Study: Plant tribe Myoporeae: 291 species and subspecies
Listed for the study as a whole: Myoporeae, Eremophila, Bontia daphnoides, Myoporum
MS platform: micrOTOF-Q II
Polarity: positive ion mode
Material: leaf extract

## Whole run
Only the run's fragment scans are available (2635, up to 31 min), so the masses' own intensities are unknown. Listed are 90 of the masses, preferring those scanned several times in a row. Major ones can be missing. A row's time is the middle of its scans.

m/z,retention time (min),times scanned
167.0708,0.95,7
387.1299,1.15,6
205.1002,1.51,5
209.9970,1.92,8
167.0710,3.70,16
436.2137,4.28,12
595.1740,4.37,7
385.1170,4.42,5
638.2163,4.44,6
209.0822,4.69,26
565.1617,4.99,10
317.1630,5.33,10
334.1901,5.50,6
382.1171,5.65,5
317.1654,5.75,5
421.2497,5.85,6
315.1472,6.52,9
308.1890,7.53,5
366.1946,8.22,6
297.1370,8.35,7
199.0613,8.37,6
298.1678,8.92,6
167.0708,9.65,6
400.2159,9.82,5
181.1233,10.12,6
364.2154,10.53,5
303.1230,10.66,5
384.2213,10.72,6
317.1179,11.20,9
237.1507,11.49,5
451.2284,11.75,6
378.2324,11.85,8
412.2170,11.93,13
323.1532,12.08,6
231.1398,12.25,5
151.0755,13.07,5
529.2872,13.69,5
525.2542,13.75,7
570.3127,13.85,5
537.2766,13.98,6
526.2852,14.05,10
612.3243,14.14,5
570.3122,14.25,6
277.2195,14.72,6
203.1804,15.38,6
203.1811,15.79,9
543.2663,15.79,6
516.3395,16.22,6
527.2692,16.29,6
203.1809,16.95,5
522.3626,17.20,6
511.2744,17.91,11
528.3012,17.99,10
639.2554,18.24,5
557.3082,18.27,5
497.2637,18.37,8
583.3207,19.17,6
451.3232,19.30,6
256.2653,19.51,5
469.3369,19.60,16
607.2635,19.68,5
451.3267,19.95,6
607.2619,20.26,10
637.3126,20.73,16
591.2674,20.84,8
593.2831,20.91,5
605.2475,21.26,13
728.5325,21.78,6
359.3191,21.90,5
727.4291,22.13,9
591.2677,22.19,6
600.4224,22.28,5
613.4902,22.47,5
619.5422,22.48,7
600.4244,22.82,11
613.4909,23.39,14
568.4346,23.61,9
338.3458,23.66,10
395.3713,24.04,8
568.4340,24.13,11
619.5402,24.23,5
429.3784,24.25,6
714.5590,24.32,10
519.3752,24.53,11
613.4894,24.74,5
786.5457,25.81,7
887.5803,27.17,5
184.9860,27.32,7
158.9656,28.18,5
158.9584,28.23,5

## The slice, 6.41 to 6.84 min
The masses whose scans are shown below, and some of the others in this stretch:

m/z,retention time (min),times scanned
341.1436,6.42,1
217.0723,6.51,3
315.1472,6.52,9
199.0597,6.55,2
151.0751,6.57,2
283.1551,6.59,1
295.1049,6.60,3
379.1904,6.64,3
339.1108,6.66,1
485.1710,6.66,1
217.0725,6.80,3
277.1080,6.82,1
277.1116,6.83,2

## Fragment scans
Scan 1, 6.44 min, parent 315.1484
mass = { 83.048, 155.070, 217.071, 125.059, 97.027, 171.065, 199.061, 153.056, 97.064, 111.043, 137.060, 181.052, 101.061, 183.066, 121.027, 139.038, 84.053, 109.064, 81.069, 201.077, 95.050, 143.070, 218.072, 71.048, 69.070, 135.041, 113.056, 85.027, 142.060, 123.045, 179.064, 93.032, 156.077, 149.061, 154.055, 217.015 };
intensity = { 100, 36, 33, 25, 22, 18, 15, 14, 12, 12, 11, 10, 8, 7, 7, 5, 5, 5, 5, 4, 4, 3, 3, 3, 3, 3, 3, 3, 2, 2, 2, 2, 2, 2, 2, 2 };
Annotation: Tentative composition C15H23O7+. Estimated probability 0.54.
Annotated peaks: 217.071 C9H13O6+ (C6H10O lost); 201.077 C9H13O5+ (C6H10O2 lost); 199.061 C9H11O5+ (C6H12O2 lost); 183.066 C9H11O4+ (C6H12O3 lost); 171.065 C8H11O4+ (C7H12O3 lost); 155.070 C8H11O3+ (C7H12O4 lost); 139.038 C7H7O3+ (C8H16O4 lost); 137.060 C8H9O2+ (C7H14O5 lost); 125.059 C7H9O2+ (C8H14O5 lost); 121.027 C7H5O2+ (C8H18O5 lost); 111.043 C6H7O2+; 109.064 C7H9O+; 101.061 C5H9O2+; 97.064 C6H9O+; 97.027 C5H5O2+; 83.048 C5H7O+; 81.069 C6H9+

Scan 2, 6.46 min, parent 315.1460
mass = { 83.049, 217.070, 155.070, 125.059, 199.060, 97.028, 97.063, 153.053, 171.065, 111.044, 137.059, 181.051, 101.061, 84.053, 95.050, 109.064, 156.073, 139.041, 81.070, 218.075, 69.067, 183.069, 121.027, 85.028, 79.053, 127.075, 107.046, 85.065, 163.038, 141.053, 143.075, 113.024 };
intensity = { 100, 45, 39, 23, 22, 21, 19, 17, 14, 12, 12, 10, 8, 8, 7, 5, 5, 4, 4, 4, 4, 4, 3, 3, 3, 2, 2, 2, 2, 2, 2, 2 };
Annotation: Tentative composition C15H23O7+. Estimated probability 0.54.
Annotated peaks: 217.070 C9H13O6+ (C6H10O lost); 199.060 C9H11O5+ (C6H12O2 lost); 171.065 C8H11O4+ (C7H12O3 lost); 155.070 C8H11O3+ (C7H12O4 lost); 153.053 C8H9O3+ (C7H14O4 lost); 137.059 C8H9O2+ (C7H14O5 lost); 125.059 C7H9O2+ (C8H14O5 lost); 111.044 C6H7O2+; 109.064 C7H9O+; 101.061 C5H9O2+; 97.063 C6H9O+; 97.028 C5H5O2+; 95.050 C6H7O+; 83.049 C5H7O+; 81.070 C6H9+

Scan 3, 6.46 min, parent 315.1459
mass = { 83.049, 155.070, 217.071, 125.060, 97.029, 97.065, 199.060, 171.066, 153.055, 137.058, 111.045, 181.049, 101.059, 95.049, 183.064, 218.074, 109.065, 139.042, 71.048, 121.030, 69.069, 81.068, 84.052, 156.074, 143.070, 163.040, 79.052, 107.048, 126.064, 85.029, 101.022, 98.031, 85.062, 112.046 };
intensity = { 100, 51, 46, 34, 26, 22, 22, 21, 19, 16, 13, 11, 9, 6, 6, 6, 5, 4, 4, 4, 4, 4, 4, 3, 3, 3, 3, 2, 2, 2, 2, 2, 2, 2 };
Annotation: Tentative composition C15H23O7+. Estimated probability 0.54.
Annotated peaks: 217.071 C9H13O6+ (C6H10O lost); 199.060 C9H11O5+ (C6H12O2 lost); 183.064 C9H11O4+ (C6H12O3 lost); 181.049 C9H9O4+ (C6H14O3 lost); 171.066 C8H11O4+ (C7H12O3 lost); 155.070 C8H11O3+ (C7H12O4 lost); 153.055 C8H9O3+ (C7H14O4 lost); 137.058 C8H9O2+ (C7H14O5 lost); 125.060 C7H9O2+ (C8H14O5 lost); 111.045 C6H7O2+; 109.065 C7H9O+; 101.059 C5H9O2+; 97.065 C6H9O+; 97.029 C5H5O2+; 95.049 C6H7O+; 83.049 C5H7O+; 71.048 C4H7O+

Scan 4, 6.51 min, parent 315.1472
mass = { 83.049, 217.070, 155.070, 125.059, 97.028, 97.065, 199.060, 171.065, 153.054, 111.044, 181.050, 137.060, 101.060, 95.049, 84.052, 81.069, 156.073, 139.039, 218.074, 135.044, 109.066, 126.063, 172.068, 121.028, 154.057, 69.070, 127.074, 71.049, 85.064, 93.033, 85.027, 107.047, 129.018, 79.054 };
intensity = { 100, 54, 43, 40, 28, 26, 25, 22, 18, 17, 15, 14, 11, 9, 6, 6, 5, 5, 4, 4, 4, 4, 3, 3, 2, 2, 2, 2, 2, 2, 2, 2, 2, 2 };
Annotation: Tentative composition C15H23O7+. Estimated probability 0.54.
Annotated peaks: 217.070 C9H13O6+ (C6H10O lost); 199.060 C9H11O5+ (C6H12O2 lost); 181.050 C9H9O4+ (C6H14O3 lost); 171.065 C8H11O4+ (C7H12O3 lost); 155.070 C8H11O3+ (C7H12O4 lost); 153.054 C8H9O3+ (C7H14O4 lost); 139.039 C7H7O3+ (C8H16O4 lost); 137.060 C8H9O2+ (C7H14O5 lost); 125.059 C7H9O2+ (C8H14O5 lost); 111.044 C6H7O2+; 101.060 C5H9O2+; 97.065 C6H9O+; 97.028 C5H5O2+; 95.049 C6H7O+; 83.049 C5H7O+; 81.069 C6H9+

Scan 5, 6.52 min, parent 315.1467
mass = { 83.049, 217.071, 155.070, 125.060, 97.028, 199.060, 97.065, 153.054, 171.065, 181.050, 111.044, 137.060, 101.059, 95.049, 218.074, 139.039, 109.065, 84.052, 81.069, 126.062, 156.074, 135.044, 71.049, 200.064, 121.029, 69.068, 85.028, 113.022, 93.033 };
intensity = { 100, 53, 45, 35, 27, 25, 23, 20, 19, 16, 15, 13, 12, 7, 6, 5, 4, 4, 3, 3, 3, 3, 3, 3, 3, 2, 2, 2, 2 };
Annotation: Tentative composition C15H23O7+. Estimated probability 0.54.
Annotated peaks: 217.071 C9H13O6+ (C6H10O lost); 199.060 C9H11O5+ (C6H12O2 lost); 181.050 C9H9O4+ (C6H14O3 lost); 171.065 C8H11O4+ (C7H12O3 lost); 155.070 C8H11O3+ (C7H12O4 lost); 153.054 C8H9O3+ (C7H14O4 lost); 139.039 C7H7O3+ (C8H16O4 lost); 137.060 C8H9O2+ (C7H14O5 lost); 125.060 C7H9O2+ (C8H14O5 lost); 111.044 C6H7O2+; 109.065 C7H9O+; 101.059 C5H9O2+; 97.065 C6H9O+; 97.028 C5H5O2+; 95.049 C6H7O+; 83.049 C5H7O+

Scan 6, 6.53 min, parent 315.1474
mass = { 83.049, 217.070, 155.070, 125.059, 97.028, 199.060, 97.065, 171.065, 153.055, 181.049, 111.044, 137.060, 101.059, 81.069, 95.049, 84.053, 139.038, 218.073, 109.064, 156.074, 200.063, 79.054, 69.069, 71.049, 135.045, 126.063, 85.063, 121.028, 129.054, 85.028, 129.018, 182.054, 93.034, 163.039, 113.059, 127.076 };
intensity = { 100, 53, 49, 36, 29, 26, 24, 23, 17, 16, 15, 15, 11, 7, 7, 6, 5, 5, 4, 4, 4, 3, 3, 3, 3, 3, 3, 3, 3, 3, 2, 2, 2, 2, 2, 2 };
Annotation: Tentative composition C15H23O7+. Estimated probability 0.54.
Annotated peaks: 217.070 C9H13O6+ (C6H10O lost); 199.060 C9H11O5+ (C6H12O2 lost); 181.049 C9H9O4+ (C6H14O3 lost); 171.065 C8H11O4+ (C7H12O3 lost); 155.070 C8H11O3+ (C7H12O4 lost); 153.055 C8H9O3+ (C7H14O4 lost); 139.038 C7H7O3+ (C8H16O4 lost); 137.060 C8H9O2+ (C7H14O5 lost); 125.059 C7H9O2+ (C8H14O5 lost); 111.044 C6H7O2+; 109.064 C7H9O+; 101.059 C5H9O2+; 97.065 C6H9O+; 97.028 C5H5O2+; 95.049 C6H7O+; 83.049 C5H7O+; 81.069 C6H9+

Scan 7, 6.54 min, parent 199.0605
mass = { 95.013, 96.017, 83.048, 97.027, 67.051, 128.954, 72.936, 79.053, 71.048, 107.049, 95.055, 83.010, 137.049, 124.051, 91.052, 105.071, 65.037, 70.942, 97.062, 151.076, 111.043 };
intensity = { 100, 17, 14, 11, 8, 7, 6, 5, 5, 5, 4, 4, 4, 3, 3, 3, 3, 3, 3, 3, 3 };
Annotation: Ion formula C9H11O5+; adduct and structure open. This ion alone may not settle the call. Estimated probability 0.93.
Annotated peaks: 107.049 C7H7O+ (C2H4O4 lost); 97.027 C5H5O2+ (C4H6O3 lost); 95.013 C5H3O2+ (C4H8O3 lost); 83.048 C5H7O+ (C4H4O4 lost); 79.053 C6H7+ (C3H4O5 lost); 71.048 C4H7O+ (C5H4O4 lost)

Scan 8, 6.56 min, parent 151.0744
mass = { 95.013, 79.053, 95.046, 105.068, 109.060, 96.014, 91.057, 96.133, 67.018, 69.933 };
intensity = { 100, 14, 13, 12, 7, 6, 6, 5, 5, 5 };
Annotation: Tentative composition C9H11O2+. Estimated probability 0.63.
Annotated peaks: 105.068 C8H9+ (CH2O2 lost); 95.013 C5H3O2+ (C4H8 lost); 79.053 C6H7+ (C3H4O2 lost); 67.018 C4H3O+ (C5H8O lost)
Candidates, with the chance of each: 1-(furan-2-yl)-3-methylbut-2-en-1-one, CC(C)=CC(=O)c1ccco1 as [M+H]+ (0.12); 4-Ipomeanol, CC(O)CCC(=O)c1ccoc1 as [M+H-H2O]+ (0.05); not listed (0.83)

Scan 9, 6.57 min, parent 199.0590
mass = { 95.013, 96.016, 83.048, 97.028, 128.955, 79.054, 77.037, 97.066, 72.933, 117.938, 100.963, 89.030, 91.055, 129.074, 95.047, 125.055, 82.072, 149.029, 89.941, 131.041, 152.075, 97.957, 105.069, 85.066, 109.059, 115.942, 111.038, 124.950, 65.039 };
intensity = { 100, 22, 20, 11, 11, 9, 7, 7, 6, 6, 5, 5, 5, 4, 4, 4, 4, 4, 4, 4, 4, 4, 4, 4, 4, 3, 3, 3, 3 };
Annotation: By mass alone: 97.066 C6H9O+, 95.013 C5H3O2+. Tentative formulas, best first: C7H12NaO5+, score 0.10.

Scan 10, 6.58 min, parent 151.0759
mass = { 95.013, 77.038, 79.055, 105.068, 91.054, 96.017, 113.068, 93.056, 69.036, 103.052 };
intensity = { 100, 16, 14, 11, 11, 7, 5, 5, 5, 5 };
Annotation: Tentative composition C9H11O2+. Estimated probability 0.63.
Annotated peaks: 105.068 C8H9+ (CH2O2 lost); 103.052 C8H7+ (CH4O2 lost); 95.013 C5H3O2+ (C4H8 lost); 91.054 C7H7+ (C2H4O2 lost); 79.055 C6H7+ (C3H4O2 lost); 77.038 C6H5+ (C3H6O2 lost)

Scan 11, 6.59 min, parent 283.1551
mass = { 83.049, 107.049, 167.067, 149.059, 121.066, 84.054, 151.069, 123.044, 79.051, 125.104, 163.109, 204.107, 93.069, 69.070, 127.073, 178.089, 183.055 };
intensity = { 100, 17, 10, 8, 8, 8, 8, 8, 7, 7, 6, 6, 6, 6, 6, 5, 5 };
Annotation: Tentative composition C15H23O5+. Estimated probability 0.84.
Annotated peaks: 149.059 C9H9O2+ (C6H14O3 lost); 123.044 C7H7O2+ (C8H16O3 lost); 107.049 C7H7O+ (C8H16O4 lost); 93.069 C7H9+ (C8H14O5 lost); 83.049 C5H7O+; 69.070 C5H9+

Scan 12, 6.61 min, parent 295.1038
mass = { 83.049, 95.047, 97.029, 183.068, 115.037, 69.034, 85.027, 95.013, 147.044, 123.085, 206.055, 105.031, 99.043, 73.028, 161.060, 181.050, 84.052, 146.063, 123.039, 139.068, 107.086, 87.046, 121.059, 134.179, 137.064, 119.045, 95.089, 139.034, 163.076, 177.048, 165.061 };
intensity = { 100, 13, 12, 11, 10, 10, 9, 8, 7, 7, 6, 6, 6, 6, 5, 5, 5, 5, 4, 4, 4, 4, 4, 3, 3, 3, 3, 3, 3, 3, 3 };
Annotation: Losses from the precursor: C6H12O6 to 115.037. By mass alone: 97.029 C5H5O2+, 95.013 C5H3O2+, 73.028 C3H5O2+.

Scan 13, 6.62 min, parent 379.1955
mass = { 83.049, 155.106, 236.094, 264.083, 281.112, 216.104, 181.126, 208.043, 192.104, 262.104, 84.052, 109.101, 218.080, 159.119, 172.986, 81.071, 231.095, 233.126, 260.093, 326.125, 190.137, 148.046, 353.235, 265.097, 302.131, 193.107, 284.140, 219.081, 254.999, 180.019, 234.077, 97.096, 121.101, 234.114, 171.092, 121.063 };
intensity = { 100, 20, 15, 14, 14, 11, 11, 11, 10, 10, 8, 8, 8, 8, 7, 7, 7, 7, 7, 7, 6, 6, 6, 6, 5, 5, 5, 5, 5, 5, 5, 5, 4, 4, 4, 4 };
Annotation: By mass alone: 109.101 C8H13+, 81.071 C6H9+.

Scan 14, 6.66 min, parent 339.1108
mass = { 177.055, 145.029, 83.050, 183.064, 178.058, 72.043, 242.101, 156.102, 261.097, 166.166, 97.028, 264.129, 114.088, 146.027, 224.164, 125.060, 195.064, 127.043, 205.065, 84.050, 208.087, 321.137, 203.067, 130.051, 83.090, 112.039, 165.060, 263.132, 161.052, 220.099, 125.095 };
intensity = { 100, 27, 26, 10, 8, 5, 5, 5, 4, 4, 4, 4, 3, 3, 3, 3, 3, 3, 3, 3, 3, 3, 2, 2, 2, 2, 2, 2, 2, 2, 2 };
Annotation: Tentatively COc1cc(C=CC(=O)OC2C(O)OC(CO)C(O)C2O)ccc1O or a related isomer (C16H20O9, [M+H-H2O]+). Estimated probability 0.50. Likely class: Cinnamic acids and derivatives.
Annotated peaks: 183.064 C9H11O4+ (C7H8O4 lost); 177.055 C10H9O3+ (C6H10O5 lost); 145.029 C9H5O2+ (C7H14O6 lost); 97.028 C5H5O2+; 83.050 C5H7O+

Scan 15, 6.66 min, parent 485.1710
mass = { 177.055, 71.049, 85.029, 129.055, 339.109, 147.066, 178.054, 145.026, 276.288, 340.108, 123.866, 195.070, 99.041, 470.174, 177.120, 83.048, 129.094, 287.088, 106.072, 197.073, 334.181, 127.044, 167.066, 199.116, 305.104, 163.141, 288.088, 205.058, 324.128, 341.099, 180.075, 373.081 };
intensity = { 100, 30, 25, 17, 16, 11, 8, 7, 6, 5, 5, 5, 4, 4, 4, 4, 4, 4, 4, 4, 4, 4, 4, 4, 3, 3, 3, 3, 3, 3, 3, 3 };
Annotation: Ion formula C22H29O12+; adduct and structure open. Estimated probability 0.99.
Annotated peaks: 339.109 C16H19O8+ (C6H10O4 lost); 177.055 C10H9O3+; 147.066 C6H11O4+; 129.055 C6H9O3+; 85.029 C4H5O2+; 71.049 C4H7O+

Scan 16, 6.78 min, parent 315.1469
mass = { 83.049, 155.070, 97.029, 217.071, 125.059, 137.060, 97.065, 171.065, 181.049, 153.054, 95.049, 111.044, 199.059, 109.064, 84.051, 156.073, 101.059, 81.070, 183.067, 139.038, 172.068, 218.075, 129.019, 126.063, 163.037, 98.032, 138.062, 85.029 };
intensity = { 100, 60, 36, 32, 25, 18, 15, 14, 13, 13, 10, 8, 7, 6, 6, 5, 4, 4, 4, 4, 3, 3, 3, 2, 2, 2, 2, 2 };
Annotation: Tentative composition C15H23O7+. Estimated probability 0.54.
Annotated peaks: 217.071 C9H13O6+ (C6H10O lost); 199.059 C9H11O5+ (C6H12O2 lost); 181.049 C9H9O4+ (C6H14O3 lost); 171.065 C8H11O4+ (C7H12O3 lost); 155.070 C8H11O3+ (C7H12O4 lost); 153.054 C8H9O3+ (C7H14O4 lost); 137.060 C8H9O2+ (C7H14O5 lost); 125.059 C7H9O2+ (C8H14O5 lost); 111.044 C6H7O2+; 109.064 C7H9O+; 101.059 C5H9O2+; 97.065 C6H9O+; 97.029 C5H5O2+; 95.049 C6H7O+; 83.049 C5H7O+

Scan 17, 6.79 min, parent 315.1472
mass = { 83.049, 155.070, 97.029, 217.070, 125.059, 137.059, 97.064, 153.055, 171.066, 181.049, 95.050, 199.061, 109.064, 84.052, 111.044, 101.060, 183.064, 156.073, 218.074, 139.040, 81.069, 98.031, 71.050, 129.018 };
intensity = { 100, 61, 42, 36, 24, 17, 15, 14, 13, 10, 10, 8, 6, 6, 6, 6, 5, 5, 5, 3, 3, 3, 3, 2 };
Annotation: Tentative composition C15H23O7+. Estimated probability 0.54.
Annotated peaks: 217.070 C9H13O6+ (C6H10O lost); 199.061 C9H11O5+ (C6H12O2 lost); 183.064 C9H11O4+ (C6H12O3 lost); 181.049 C9H9O4+ (C6H14O3 lost); 171.066 C8H11O4+ (C7H12O3 lost); 155.070 C8H11O3+ (C7H12O4 lost); 153.055 C8H9O3+ (C7H14O4 lost); 137.059 C8H9O2+ (C7H14O5 lost); 125.059 C7H9O2+ (C8H14O5 lost); 111.044 C6H7O2+; 109.064 C7H9O+; 101.060 C5H9O2+; 97.064 C6H9O+; 97.029 C5H5O2+; 95.050 C6H7O+; 83.049 C5H7O+

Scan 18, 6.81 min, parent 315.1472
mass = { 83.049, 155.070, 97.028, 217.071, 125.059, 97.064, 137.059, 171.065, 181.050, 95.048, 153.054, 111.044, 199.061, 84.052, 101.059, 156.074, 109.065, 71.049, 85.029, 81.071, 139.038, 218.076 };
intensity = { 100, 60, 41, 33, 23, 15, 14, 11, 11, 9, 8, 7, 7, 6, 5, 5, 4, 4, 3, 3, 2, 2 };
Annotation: Tentative composition C15H23O7+. Estimated probability 0.54.
Annotated peaks: 217.071 C9H13O6+ (C6H10O lost); 199.061 C9H11O5+ (C6H12O2 lost); 181.050 C9H9O4+ (C6H14O3 lost); 171.065 C8H11O4+ (C7H12O3 lost); 155.070 C8H11O3+ (C7H12O4 lost); 153.054 C8H9O3+ (C7H14O4 lost); 137.059 C8H9O2+ (C7H14O5 lost); 125.059 C7H9O2+ (C8H14O5 lost); 111.044 C6H7O2+; 109.065 C7H9O+; 101.059 C5H9O2+; 97.064 C6H9O+; 97.028 C5H5O2+; 95.048 C6H7O+; 83.049 C5H7O+

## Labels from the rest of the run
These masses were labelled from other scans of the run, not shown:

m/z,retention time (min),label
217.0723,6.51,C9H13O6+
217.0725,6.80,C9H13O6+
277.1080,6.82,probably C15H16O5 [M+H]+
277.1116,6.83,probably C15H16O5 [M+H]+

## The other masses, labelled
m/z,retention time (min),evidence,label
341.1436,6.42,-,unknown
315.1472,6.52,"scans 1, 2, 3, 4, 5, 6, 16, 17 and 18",tentatively C15H23O7+
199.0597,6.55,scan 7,probably C9H11O5+
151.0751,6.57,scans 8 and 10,tentatively C9H11O2+
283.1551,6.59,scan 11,tentatively C15H23O5+
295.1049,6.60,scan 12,unknown
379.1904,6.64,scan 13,unknown
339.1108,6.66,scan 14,"tentatively COc1cc(C=CC(=O)OC2C(O)OC(CO)C(O)C2O)ccc1O or an isomer, C16H20O9 [M+H-H2O]+"
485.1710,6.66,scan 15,C22H29O12+